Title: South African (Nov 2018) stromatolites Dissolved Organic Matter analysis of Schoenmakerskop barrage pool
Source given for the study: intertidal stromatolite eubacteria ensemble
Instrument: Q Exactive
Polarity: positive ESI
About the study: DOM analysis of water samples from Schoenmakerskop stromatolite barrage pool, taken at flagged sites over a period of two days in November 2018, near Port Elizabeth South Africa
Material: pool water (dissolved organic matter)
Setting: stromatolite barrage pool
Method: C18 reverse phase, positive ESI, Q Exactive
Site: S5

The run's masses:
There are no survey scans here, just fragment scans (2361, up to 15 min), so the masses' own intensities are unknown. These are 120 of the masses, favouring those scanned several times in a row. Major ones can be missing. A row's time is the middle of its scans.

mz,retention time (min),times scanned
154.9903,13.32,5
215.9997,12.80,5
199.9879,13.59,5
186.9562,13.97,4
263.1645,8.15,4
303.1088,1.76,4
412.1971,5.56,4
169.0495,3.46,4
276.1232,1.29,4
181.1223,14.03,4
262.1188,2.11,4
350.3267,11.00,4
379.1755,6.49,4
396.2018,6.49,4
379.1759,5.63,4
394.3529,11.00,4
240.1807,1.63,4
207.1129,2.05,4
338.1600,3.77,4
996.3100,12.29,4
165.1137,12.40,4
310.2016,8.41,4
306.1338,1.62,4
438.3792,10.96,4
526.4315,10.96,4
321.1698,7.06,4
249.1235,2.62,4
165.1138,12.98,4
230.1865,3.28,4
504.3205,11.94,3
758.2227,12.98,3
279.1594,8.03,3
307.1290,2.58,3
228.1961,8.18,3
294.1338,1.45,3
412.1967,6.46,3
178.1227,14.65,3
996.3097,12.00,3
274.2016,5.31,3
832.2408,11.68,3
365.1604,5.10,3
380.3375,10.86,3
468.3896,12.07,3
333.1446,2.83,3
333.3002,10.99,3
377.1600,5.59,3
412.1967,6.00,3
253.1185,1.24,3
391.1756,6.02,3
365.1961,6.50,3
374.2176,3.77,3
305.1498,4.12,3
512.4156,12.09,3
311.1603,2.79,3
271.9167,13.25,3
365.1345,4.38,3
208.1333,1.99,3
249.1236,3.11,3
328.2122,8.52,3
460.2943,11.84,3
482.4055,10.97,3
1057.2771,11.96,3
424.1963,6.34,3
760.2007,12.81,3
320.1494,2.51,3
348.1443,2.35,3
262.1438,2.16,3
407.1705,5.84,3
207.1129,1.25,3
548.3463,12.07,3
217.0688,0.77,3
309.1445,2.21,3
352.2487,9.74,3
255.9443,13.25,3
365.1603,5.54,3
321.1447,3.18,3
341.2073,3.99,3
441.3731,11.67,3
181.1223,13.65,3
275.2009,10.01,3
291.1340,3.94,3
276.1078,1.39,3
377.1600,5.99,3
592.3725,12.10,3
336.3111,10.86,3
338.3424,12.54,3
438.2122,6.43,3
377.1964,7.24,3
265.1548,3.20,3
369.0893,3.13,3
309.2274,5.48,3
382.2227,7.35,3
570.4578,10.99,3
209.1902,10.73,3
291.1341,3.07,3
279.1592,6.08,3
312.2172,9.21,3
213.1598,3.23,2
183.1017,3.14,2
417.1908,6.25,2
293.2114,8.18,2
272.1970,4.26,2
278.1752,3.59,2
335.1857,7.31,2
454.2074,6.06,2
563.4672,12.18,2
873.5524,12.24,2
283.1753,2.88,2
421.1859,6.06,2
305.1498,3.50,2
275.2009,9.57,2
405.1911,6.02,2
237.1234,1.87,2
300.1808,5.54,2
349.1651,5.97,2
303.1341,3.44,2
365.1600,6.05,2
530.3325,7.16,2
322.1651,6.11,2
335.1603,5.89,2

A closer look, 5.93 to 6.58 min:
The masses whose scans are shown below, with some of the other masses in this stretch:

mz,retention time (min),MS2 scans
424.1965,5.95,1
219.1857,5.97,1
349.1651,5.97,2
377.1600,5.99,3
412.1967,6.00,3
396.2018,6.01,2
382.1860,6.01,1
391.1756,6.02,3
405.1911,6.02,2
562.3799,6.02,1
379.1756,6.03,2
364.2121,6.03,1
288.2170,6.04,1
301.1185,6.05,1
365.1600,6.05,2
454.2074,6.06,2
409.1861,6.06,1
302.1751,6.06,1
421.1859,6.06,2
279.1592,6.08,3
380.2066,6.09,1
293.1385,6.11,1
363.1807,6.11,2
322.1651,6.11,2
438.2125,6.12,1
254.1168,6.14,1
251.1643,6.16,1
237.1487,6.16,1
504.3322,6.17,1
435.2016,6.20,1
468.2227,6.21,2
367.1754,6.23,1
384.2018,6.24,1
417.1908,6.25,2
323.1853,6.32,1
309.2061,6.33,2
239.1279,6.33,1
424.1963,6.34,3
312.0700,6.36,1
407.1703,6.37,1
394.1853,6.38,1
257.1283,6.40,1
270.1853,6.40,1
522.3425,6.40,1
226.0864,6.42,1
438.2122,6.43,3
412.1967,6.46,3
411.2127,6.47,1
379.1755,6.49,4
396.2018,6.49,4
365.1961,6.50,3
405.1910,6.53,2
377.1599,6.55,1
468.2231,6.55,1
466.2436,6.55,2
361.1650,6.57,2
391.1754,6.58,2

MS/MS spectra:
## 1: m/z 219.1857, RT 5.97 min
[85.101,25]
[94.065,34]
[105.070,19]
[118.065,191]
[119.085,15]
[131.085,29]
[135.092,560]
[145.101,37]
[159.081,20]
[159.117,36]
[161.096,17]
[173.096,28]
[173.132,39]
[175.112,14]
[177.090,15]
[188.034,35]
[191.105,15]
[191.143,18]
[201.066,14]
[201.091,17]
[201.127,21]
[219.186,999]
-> C14H23N2+; most likely C14H22N2 as [M+H]+. No structure assigned.
Peaks:
- 85.101 = C6H13+
- 94.065 = C6H8N+
- 118.065 = C8H8N+
- 131.085 = C10H11+
- 135.092 = C8H11N2+
- 145.101 = C11H13+
- 159.117 = C12H15+
- 173.132 = C13H17+
- 219.186 = C14H23N2+ (precursor)

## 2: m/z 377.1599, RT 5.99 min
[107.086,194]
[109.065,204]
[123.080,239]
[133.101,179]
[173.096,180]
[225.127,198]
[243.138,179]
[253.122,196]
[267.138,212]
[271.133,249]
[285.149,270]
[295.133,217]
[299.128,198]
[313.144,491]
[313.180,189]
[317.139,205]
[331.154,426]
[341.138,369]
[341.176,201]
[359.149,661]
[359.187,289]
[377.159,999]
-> Composition C20H25O7+; not identified further.
Peaks:
- 107.086 = C8H11+
- 109.065 = C7H9O+
- 173.096 = C12H13O+
- 225.127 = C16H17O+
- 243.138 = C16H19O2+
- 253.122 = C17H17O2+
- 267.138 = C18H19O2+
- 271.133 = C17H19O3+
- 285.149 = C18H21O3+
- 295.133 = C19H19O3+
- 299.128 = C18H19O4+
- 313.144 = C19H21O4+
- 317.139 = C18H21O5+
- 331.154 = C19H23O5+
- 341.138 = C20H21O5+
- 359.149 = C20H23O6+
- 377.159 = C20H25O7+ (precursor)

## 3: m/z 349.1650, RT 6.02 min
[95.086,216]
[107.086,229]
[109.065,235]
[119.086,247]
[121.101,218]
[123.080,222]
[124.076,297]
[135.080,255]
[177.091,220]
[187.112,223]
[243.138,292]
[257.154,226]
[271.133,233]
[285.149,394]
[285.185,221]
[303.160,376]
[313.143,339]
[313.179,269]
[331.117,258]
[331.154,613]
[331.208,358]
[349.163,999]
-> Composition C19H25O6+; not identified further.
Peaks:
- 95.086 = C7H11+
- 107.086 = C8H11+
- 109.065 = C7H9O+
- 119.086 = C9H11+
- 135.080 = C9H11O+
- 177.091 = C11H13O2+
- 187.112 = C13H15O+
- 243.138 = C16H19O2+
- 257.154 = C17H21O2+
- 271.133 = C17H19O3+
- 285.149 = C18H21O3+
- 303.160 = C18H23O4+
- 313.143 = C19H21O4+
- 331.154 = C19H23O5+
- 349.163 = C19H25O6+ (precursor)

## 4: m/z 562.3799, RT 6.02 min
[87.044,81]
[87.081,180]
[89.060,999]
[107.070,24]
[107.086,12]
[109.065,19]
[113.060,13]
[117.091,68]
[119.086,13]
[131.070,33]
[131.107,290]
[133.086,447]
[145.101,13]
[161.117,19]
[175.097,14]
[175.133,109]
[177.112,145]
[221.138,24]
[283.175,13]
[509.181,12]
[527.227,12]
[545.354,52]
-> C25H56NO12+; most likely C25H52O12 as [M+NH4]+. No structure assigned. Likely class: Organooxygen compounds.
Candidates for C25H52O12 [M+NH4]+, with the chance of each:
- CCCOCCOCCOCCOCCOCCOCCOCCOCCOCCOCCOCCO (0.43)
- CC(C)OCCOCCOCCOCCOCCOCCOCCOCCOCCOCCOCCO (0.24)
- something else (0.33)
Peaks:
- 87.044 = C4H7O2+
- 87.081 = C5H11O+
- 89.060 = C4H9O2+
- 117.091 = C6H13O2+
- 131.107 = C7H15O2+
- 175.133 = C9H19O3+
- 177.112 = C8H17O4+
- 545.354 = C25H53O12+

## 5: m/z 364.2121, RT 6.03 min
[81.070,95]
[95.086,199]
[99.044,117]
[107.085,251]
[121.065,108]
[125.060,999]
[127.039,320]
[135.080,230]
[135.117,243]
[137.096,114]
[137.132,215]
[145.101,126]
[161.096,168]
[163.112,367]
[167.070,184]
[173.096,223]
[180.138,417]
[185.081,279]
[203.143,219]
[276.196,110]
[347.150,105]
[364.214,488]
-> Composition C20H30NO5+; not identified further.
Peaks:
- 81.070 = C6H9+
- 95.086 = C7H11+
- 99.044 = C5H7O2+
- 107.085 = C8H11+
- 121.065 = C8H9O+
- 125.060 = C7H9O2+
- 127.039 = C6H7O3+
- 135.080 = C9H11O+
- 135.117 = C10H15+
- 137.096 = C9H13O+
- 137.132 = C10H17+
- 145.101 = C11H13+
- 161.096 = C11H13O+
- 163.112 = C11H15O+
- 167.070 = C9H11O3+
- 173.096 = C12H13O+
- 180.138 = C11H18NO+
- 185.081 = C9H13O4+
- 203.143 = C14H19O+
- 276.196 = C17H26NO2+
- 364.214 = C20H30NO5+ (precursor)

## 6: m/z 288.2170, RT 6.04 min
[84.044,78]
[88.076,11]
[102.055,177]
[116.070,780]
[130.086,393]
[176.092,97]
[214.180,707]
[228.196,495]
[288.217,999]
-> Composition C15H30NO4+; not identified further.
Peaks:
- 84.044 = C4H6NO+
- 102.055 = C4H8NO2+
- 116.070 = C5H10NO2+
- 130.086 = C6H12NO2+
- 176.092 = C7H14NO4+
- 214.180 = C12H24NO2+
- 228.196 = C13H26NO2+
- 288.217 = C15H30NO4+ (precursor)

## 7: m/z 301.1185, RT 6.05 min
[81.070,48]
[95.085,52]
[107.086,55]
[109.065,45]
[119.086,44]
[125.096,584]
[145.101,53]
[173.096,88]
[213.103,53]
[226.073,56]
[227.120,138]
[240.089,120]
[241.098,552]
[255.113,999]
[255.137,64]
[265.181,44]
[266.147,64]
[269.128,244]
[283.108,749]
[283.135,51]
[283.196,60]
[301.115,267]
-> C16H17N2O4+; most likely C16H16N2O4 as [M+H]+. No structure assigned.
Peaks:
- 81.070 = C6H9+
- 95.085 = C7H11+
- 107.086 = C8H11+
- 109.065 = C7H9O+
- 119.086 = C9H11+
- 125.096 = C8H13O+
- 145.101 = C11H13+
- 173.096 = C12H13O+
- 213.103 = C13H13N2O+
- 240.089 = C14H12N2O2+•
- 241.098 = C14H13N2O2+
- 255.113 = C15H15N2O2+
- 283.108 = C16H15N2O3+
- 301.115 = C16H17N2O4+ (precursor)

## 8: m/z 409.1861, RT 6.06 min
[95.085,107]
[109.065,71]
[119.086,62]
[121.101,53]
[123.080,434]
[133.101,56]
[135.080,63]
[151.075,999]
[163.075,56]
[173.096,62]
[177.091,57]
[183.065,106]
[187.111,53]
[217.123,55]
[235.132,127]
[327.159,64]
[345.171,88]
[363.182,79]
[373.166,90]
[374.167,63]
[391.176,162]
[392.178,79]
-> C21H29O8+; most likely C21H28O8 as [M+H]+. No structure assigned.
Peaks:
- 95.085 = C7H11+
- 109.065 = C7H9O+
- 119.086 = C9H11+
- 135.080 = C9H11O+
- 151.075 = C9H11O2+
- 163.075 = C10H11O2+
- 173.096 = C12H13O+
- 177.091 = C11H13O2+
- 183.065 = C9H11O4+
- 187.111 = C13H15O+
- 217.123 = C14H17O2+
- 235.132 = C14H19O3+
- 327.159 = C20H23O4+
- 345.171 = C20H25O5+
- 373.166 = C21H25O6+
- 391.176 = C21H27O7+

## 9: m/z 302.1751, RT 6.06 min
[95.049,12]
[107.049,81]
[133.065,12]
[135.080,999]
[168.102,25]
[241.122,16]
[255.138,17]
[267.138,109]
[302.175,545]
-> Composition C18H24NO3+; not identified further.
Peaks:
- 107.049 = C7H7O+
- 135.080 = C9H11O+
- 267.138 = C18H19O2+
- 302.175 = C18H24NO3+ (precursor)

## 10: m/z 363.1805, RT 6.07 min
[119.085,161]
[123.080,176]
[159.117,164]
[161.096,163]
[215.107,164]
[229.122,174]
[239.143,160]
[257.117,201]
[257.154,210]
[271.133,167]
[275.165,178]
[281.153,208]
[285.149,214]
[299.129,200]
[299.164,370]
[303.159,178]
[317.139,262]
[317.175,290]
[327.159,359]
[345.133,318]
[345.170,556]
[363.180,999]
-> Composition C20H27O6+; not identified further.
Peaks:
- 119.085 = C9H11+
- 159.117 = C12H15+
- 161.096 = C11H13O+
- 215.107 = C14H15O2+
- 229.122 = C15H17O2+
- 239.143 = C17H19O+
- 257.117 = C16H17O3+
- 257.154 = C17H21O2+
- 271.133 = C17H19O3+
- 275.165 = C17H23O3+
- 281.153 = C19H21O2+
- 285.149 = C18H21O3+
- 299.164 = C19H23O3+
- 303.159 = C18H23O4+
- 317.139 = C18H21O5+
- 317.175 = C19H25O4+
- 327.159 = C20H23O4+
- 345.170 = C20H25O5+
- 363.180 = C20H27O6+ (precursor)

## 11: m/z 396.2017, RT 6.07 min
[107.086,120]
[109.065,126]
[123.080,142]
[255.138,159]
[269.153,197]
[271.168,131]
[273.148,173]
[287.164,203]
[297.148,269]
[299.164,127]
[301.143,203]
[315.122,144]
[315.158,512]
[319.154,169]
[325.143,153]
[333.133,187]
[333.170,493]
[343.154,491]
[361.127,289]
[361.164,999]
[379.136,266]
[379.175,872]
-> C20H30NO7+; most likely C20H26O7 as [M+NH4]+. No structure assigned.
Peaks:
- 107.086 = C8H11+
- 109.065 = C7H9O+
- 255.138 = C17H19O2+
- 269.153 = C18H21O2+
- 271.168 = C18H23O2+
- 273.148 = C17H21O3+
- 287.164 = C18H23O3+
- 297.148 = C19H21O3+
- 299.164 = C19H23O3+
- 301.143 = C18H21O4+
- 315.122 = C18H19O5+
- 315.158 = C19H23O4+
- 319.154 = C18H23O5+
- 325.143 = C20H21O4+
- 333.133 = C18H21O6+
- 333.170 = C19H25O5+
- 343.154 = C20H23O5+
- 361.164 = C20H25O6+
- 379.175 = C20H27O7+

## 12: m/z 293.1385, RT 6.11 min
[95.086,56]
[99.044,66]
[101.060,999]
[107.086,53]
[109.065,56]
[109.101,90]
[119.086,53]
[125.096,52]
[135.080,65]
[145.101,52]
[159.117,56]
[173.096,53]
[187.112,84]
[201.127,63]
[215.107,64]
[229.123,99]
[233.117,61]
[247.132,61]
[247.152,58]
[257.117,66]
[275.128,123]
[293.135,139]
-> Composition C16H21O5+; not identified further.
Peaks:
- 95.086 = C7H11+
- 99.044 = C5H7O2+
- 101.060 = C5H9O2+
- 107.086 = C8H11+
- 109.065 = C7H9O+
- 109.101 = C8H13+
- 119.086 = C9H11+
- 125.096 = C8H13O+
- 135.080 = C9H11O+
- 145.101 = C11H13+
- 159.117 = C12H15+
- 173.096 = C12H13O+
- 187.112 = C13H15O+
- 201.127 = C14H17O+
- 215.107 = C14H15O2+
- 229.123 = C15H17O2+
- 233.117 = C14H17O3+
- 247.132 = C15H19O3+
- 257.117 = C16H17O3+
- 275.128 = C16H19O4+

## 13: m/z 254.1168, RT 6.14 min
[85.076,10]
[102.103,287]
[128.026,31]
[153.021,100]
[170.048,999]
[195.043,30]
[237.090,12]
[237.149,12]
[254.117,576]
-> [M+H]+ of Proguanil (C11H16ClN5); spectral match. CC(C)N=C(N)N=C(N)Nc1ccc(Cl)cc1.
Peaks:
- 85.076 = C4H9N2+ from *C(N)=NC(C)C
- 102.103 = C4H12N3+
- 128.026 = C6H7ClN+ from *Nc1ccc(Cl)cc1
- 153.021 = C7H6ClN2+
- 170.048 = C7H9ClN3+ from *N=C(N)Nc1ccc(Cl)cc1
- 195.043 = C8H8ClN4+
- 237.090 = C11H14ClN4+
- 254.117 = C11H17ClN5+ (precursor)

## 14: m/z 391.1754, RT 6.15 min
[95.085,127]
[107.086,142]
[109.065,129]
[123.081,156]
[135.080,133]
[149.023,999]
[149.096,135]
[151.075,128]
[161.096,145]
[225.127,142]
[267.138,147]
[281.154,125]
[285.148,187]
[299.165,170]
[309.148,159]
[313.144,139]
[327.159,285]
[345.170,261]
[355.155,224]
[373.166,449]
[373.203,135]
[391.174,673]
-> Comes out with scan 8, and the two masses fit one molecule, C21H28O8, as [M+H]+ there and [M+H-H2O]+ here. So this ion is probably C21H27O7+.
Peaks:
- 95.085 = C7H11+
- 107.086 = C8H11+
- 109.065 = C7H9O+
- 135.080 = C9H11O+
- 149.023 = C8H5O3+
- 149.096 = C10H13O+
- 151.075 = C9H11O2+
- 161.096 = C11H13O+
- 225.127 = C16H17O+
- 267.138 = C18H19O2+
- 281.154 = C19H21O2+
- 285.148 = C18H21O3+
- 299.165 = C19H23O3+
- 309.148 = C20H21O3+
- 313.144 = C19H21O4+
- 327.159 = C20H23O4+
- 345.170 = C20H25O5+
- 355.155 = C21H23O5+
- 373.166 = C21H25O6+
- 391.174 = C21H27O7+ (precursor)

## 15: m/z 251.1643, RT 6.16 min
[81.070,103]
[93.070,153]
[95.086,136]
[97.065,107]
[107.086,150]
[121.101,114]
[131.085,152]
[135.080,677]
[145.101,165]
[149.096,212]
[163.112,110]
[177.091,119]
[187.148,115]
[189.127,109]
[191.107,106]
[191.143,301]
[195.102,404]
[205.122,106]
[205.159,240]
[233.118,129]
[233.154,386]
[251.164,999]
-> C15H23O3+; most likely C15H22O3 as [M+H]+. No structure assigned.
Peaks:
- 81.070 = C6H9+
- 93.070 = C7H9+
- 95.086 = C7H11+
- 97.065 = C6H9O+
- 107.086 = C8H11+
- 131.085 = C10H11+
- 135.080 = C9H11O+
- 145.101 = C11H13+
- 149.096 = C10H13O+
- 163.112 = C11H15O+
- 177.091 = C11H13O2+
- 187.148 = C14H19+
- 189.127 = C13H17O+
- 191.107 = C12H15O2+
- 191.143 = C13H19O+
- 195.102 = C11H15O3+
- 205.122 = C13H17O2+
- 205.159 = C14H21O+
- 233.154 = C15H21O2+
- 251.164 = C15H23O3+ (precursor)

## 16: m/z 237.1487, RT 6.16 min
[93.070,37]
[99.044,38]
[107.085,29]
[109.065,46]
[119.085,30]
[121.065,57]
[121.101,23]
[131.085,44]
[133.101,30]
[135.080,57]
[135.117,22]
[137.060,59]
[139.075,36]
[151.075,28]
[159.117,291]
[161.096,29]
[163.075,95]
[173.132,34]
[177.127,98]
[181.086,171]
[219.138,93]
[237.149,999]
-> C14H21O3+; most likely C14H20O3 as [M+H]+. No structure assigned.
Peaks:
- 93.070 = C7H9+
- 99.044 = C5H7O2+
- 107.085 = C8H11+
- 109.065 = C7H9O+
- 119.085 = C9H11+
- 121.065 = C8H9O+
- 131.085 = C10H11+
- 135.080 = C9H11O+
- 135.117 = C10H15+
- 137.060 = C8H9O2+
- 139.075 = C8H11O2+
- 151.075 = C9H11O2+
- 159.117 = C12H15+
- 161.096 = C11H13O+
- 163.075 = C10H11O2+
- 173.132 = C13H17+
- 177.127 = C12H17O+
- 181.086 = C10H13O3+
- 219.138 = C14H19O2+
- 237.149 = C14H21O3+ (precursor)

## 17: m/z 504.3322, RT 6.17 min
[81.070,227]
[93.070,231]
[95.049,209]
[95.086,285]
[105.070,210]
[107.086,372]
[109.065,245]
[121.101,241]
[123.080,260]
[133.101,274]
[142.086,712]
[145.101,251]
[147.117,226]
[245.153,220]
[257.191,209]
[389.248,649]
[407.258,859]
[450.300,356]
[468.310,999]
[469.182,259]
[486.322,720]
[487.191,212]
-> Composition C29H46NO6+; not identified further.
Peaks:
- 81.070 = C6H9+
- 93.070 = C7H9+
- 95.049 = C6H7O+
- 95.086 = C7H11+
- 105.070 = C8H9+
- 107.086 = C8H11+
- 109.065 = C7H9O+
- 142.086 = C7H12NO2+
- 145.101 = C11H13+
- 147.117 = C11H15+
- 245.153 = C16H21O2+
- 257.191 = C18H25O+
- 389.248 = C27H33O2+
- 407.258 = C27H35O3+
- 450.300 = C29H40NO3+
- 468.310 = C29H42NO4+
- 486.322 = C29H44NO5+

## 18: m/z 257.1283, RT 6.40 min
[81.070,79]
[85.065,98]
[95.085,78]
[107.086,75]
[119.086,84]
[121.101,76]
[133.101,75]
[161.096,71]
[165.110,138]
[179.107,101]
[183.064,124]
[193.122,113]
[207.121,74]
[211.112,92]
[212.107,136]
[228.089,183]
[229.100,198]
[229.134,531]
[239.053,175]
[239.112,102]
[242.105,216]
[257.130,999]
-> Composition C15H17N2O2+; not identified further. A better scan would help confirm this.
Peaks:
- 81.070 = C6H9+
- 85.065 = C5H9O+
- 95.085 = C7H11+
- 107.086 = C8H11+
- 119.086 = C9H11+
- 161.096 = C11H13O+
- 179.107 = C11H15O2+
- 212.107 = C14H14NO+
- 228.089 = C13H12N2O2+•
- 229.134 = C14H17N2O+
- 242.105 = C14H14N2O2+•
- 257.130 = C15H17N2O2+ (precursor)

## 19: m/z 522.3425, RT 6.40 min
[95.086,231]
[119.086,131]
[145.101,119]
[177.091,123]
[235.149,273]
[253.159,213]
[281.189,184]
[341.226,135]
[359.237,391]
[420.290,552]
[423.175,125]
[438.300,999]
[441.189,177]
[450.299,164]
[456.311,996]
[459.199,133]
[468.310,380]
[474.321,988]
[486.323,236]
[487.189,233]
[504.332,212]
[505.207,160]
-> Composition C29H48NO7+; not identified further.
Peaks:
- 95.086 = C7H11+
- 119.086 = C9H11+
- 145.101 = C11H13+
- 177.091 = C11H13O2+
- 235.149 = C18H19+
- 253.159 = C18H21O+
- 359.237 = C26H31O+
- 420.290 = C28H38NO2+
- 438.300 = C28H40NO3+
- 450.299 = C29H40NO3+
- 456.311 = C28H42NO4+
- 468.310 = C29H42NO4+
- 474.321 = C28H44NO5+
- 486.323 = C29H44NO5+
- 504.332 = C29H46NO6+

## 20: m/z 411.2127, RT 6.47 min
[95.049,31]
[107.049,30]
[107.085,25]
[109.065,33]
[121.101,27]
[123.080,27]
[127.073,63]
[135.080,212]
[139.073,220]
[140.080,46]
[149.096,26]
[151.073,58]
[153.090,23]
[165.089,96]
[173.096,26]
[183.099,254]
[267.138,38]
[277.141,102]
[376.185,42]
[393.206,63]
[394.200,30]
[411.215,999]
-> Tentative composition C21H27N6O3+. A better scan would help confirm this.
Candidates for C21H26N6O3 [M+H]+, with the chance of each:
- CC(C)(c1ccc(O)cc1)c1ccc(OCC(O)CNc2nc(N)nc(N)n2)cc1 (in silico) (0.11)
- something else (0.89)
Peaks:
- 95.049 = C6H7O+
- 107.049 = C7H7O+
- 107.085 = C8H11+
- 109.065 = C7H9O+
- 135.080 = C9H11O+
- 149.096 = C10H13O+
- 153.090 = C9H13O2+
- 165.089 = C6H9N6+
- 173.096 = C12H13O+
- 183.099 = C6H11N6O+
- 277.141 = C12H17N6O2+
- 411.215 = C21H27N6O3+ (precursor)

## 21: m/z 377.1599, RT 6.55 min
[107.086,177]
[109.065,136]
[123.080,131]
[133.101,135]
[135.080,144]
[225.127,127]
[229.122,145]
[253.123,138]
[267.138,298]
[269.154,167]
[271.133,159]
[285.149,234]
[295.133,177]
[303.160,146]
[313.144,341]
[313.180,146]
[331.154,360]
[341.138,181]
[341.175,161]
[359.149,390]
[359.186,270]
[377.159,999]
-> Composition C20H25O7+; not identified further.
Peaks:
- 107.086 = C8H11+
- 109.065 = C7H9O+
- 135.080 = C9H11O+
- 225.127 = C16H17O+
- 229.122 = C15H17O2+
- 253.123 = C17H17O2+
- 267.138 = C18H19O2+
- 269.154 = C18H21O2+
- 271.133 = C17H19O3+
- 285.149 = C18H21O3+
- 295.133 = C19H19O3+
- 303.160 = C18H23O4+
- 313.144 = C19H21O4+
- 331.154 = C19H23O5+
- 341.138 = C20H21O5+
- 359.149 = C20H23O6+
- 377.159 = C20H25O7+ (precursor)

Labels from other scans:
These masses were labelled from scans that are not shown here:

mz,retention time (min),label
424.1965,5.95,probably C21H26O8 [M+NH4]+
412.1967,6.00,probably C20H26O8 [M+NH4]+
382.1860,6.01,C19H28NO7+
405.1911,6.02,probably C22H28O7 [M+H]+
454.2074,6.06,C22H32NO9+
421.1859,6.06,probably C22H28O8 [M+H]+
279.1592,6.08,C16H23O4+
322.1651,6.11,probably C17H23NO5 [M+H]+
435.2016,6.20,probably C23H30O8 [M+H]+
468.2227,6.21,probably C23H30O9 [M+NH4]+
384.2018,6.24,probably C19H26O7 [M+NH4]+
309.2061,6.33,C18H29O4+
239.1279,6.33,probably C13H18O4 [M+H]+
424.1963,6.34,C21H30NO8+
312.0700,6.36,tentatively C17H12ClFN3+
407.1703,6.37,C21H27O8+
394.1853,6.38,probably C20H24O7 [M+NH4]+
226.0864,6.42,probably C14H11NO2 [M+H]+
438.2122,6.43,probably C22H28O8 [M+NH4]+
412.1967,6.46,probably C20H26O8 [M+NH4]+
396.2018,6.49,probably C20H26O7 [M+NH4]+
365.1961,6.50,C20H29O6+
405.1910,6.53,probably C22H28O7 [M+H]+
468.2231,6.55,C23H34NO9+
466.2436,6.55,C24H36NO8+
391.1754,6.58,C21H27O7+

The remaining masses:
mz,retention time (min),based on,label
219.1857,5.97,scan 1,probably C14H22N2 [M+H]+
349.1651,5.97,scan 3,C19H25O6+
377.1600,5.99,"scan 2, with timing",probably [M+H-H2O]+ of the molecule that gives 412.1967 (C20H26O8)
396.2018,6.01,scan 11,probably C20H26O7 [M+NH4]+
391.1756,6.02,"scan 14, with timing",probably [M+H-H2O]+ of the molecule that gives 409.1861 (C21H28O8)
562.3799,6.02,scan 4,"probably C25H52O12 [M+NH4]+, in a PEG-type series, so probably a contaminant"
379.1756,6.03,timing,probably [M+H]+ of the molecule that gives 396.2018 (C20H26O7)
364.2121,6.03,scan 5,C20H30NO5+
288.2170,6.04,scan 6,C15H30NO4+
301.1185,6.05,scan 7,probably C16H16N2O4 [M+H]+
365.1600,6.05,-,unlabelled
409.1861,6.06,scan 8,probably C21H28O8 [M+H]+
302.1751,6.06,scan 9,C18H24NO3+
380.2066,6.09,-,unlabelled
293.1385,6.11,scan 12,C16H21O5+
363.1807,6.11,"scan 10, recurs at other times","C20H27O6+ (perhaps background, or a peak's tail)"
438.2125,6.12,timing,probably [M+NH4]+ of the molecule that gives 421.1859 (C22H28O8)
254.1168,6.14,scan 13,"putatively Proguanil, C11H16ClN5 [M+H]+"
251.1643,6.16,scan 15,probably C15H22O3 [M+H]+
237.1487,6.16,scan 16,probably C14H20O3 [M+H]+
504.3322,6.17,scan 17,C29H46NO6+
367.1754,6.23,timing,probably [M+H]+ of the molecule that gives 384.2018 (C19H26O7)
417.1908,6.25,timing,probably [M+H-H2O]+ of the molecule that gives 435.2016 (C23H30O8)
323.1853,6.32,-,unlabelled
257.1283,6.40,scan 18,probably C15H17N2O2+
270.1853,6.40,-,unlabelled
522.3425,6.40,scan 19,C29H48NO7+
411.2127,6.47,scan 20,tentatively C21H27N6O3+
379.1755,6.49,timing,probably [M+H]+ of the molecule that gives 396.2018 (C20H26O7)
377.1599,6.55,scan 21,C20H25O7+
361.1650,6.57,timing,probably [M+H-H2O]+ of the molecule that gives 396.2018 (C20H26O7)

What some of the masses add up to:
- At 6.00 min, 2 masses probably come from one molecule, C20H26O8: 412.1967 [M+NH4]+ and 377.1600 [M+H-H2O]+.
- At 6.01 min, 2 masses probably come from one molecule, C20H26O7: 396.2018 [M+NH4]+ and 379.1756 [M+H]+.
- At 6.06 min, 2 masses probably come from one molecule, C21H28O8: 409.1861 [M+H]+ and 391.1756 [M+H-H2O]+.
- At 6.06 min, 2 masses probably come from one molecule, C22H28O8: 421.1859 [M+H]+ and 438.2125 [M+NH4]+.
- At 6.20 min, 2 masses probably come from one molecule, C23H30O8: 435.2016 [M+H]+ and 417.1908 [M+H-H2O]+.
- At 6.24 min, 2 masses probably come from one molecule, C19H26O7: 384.2018 [M+NH4]+ and 367.1754 [M+H]+.
- At 6.49 min, 3 masses probably come from one molecule, C20H26O7: 396.2018 [M+NH4]+, 379.1755 [M+H]+ and 361.1650 [M+H-H2O]+.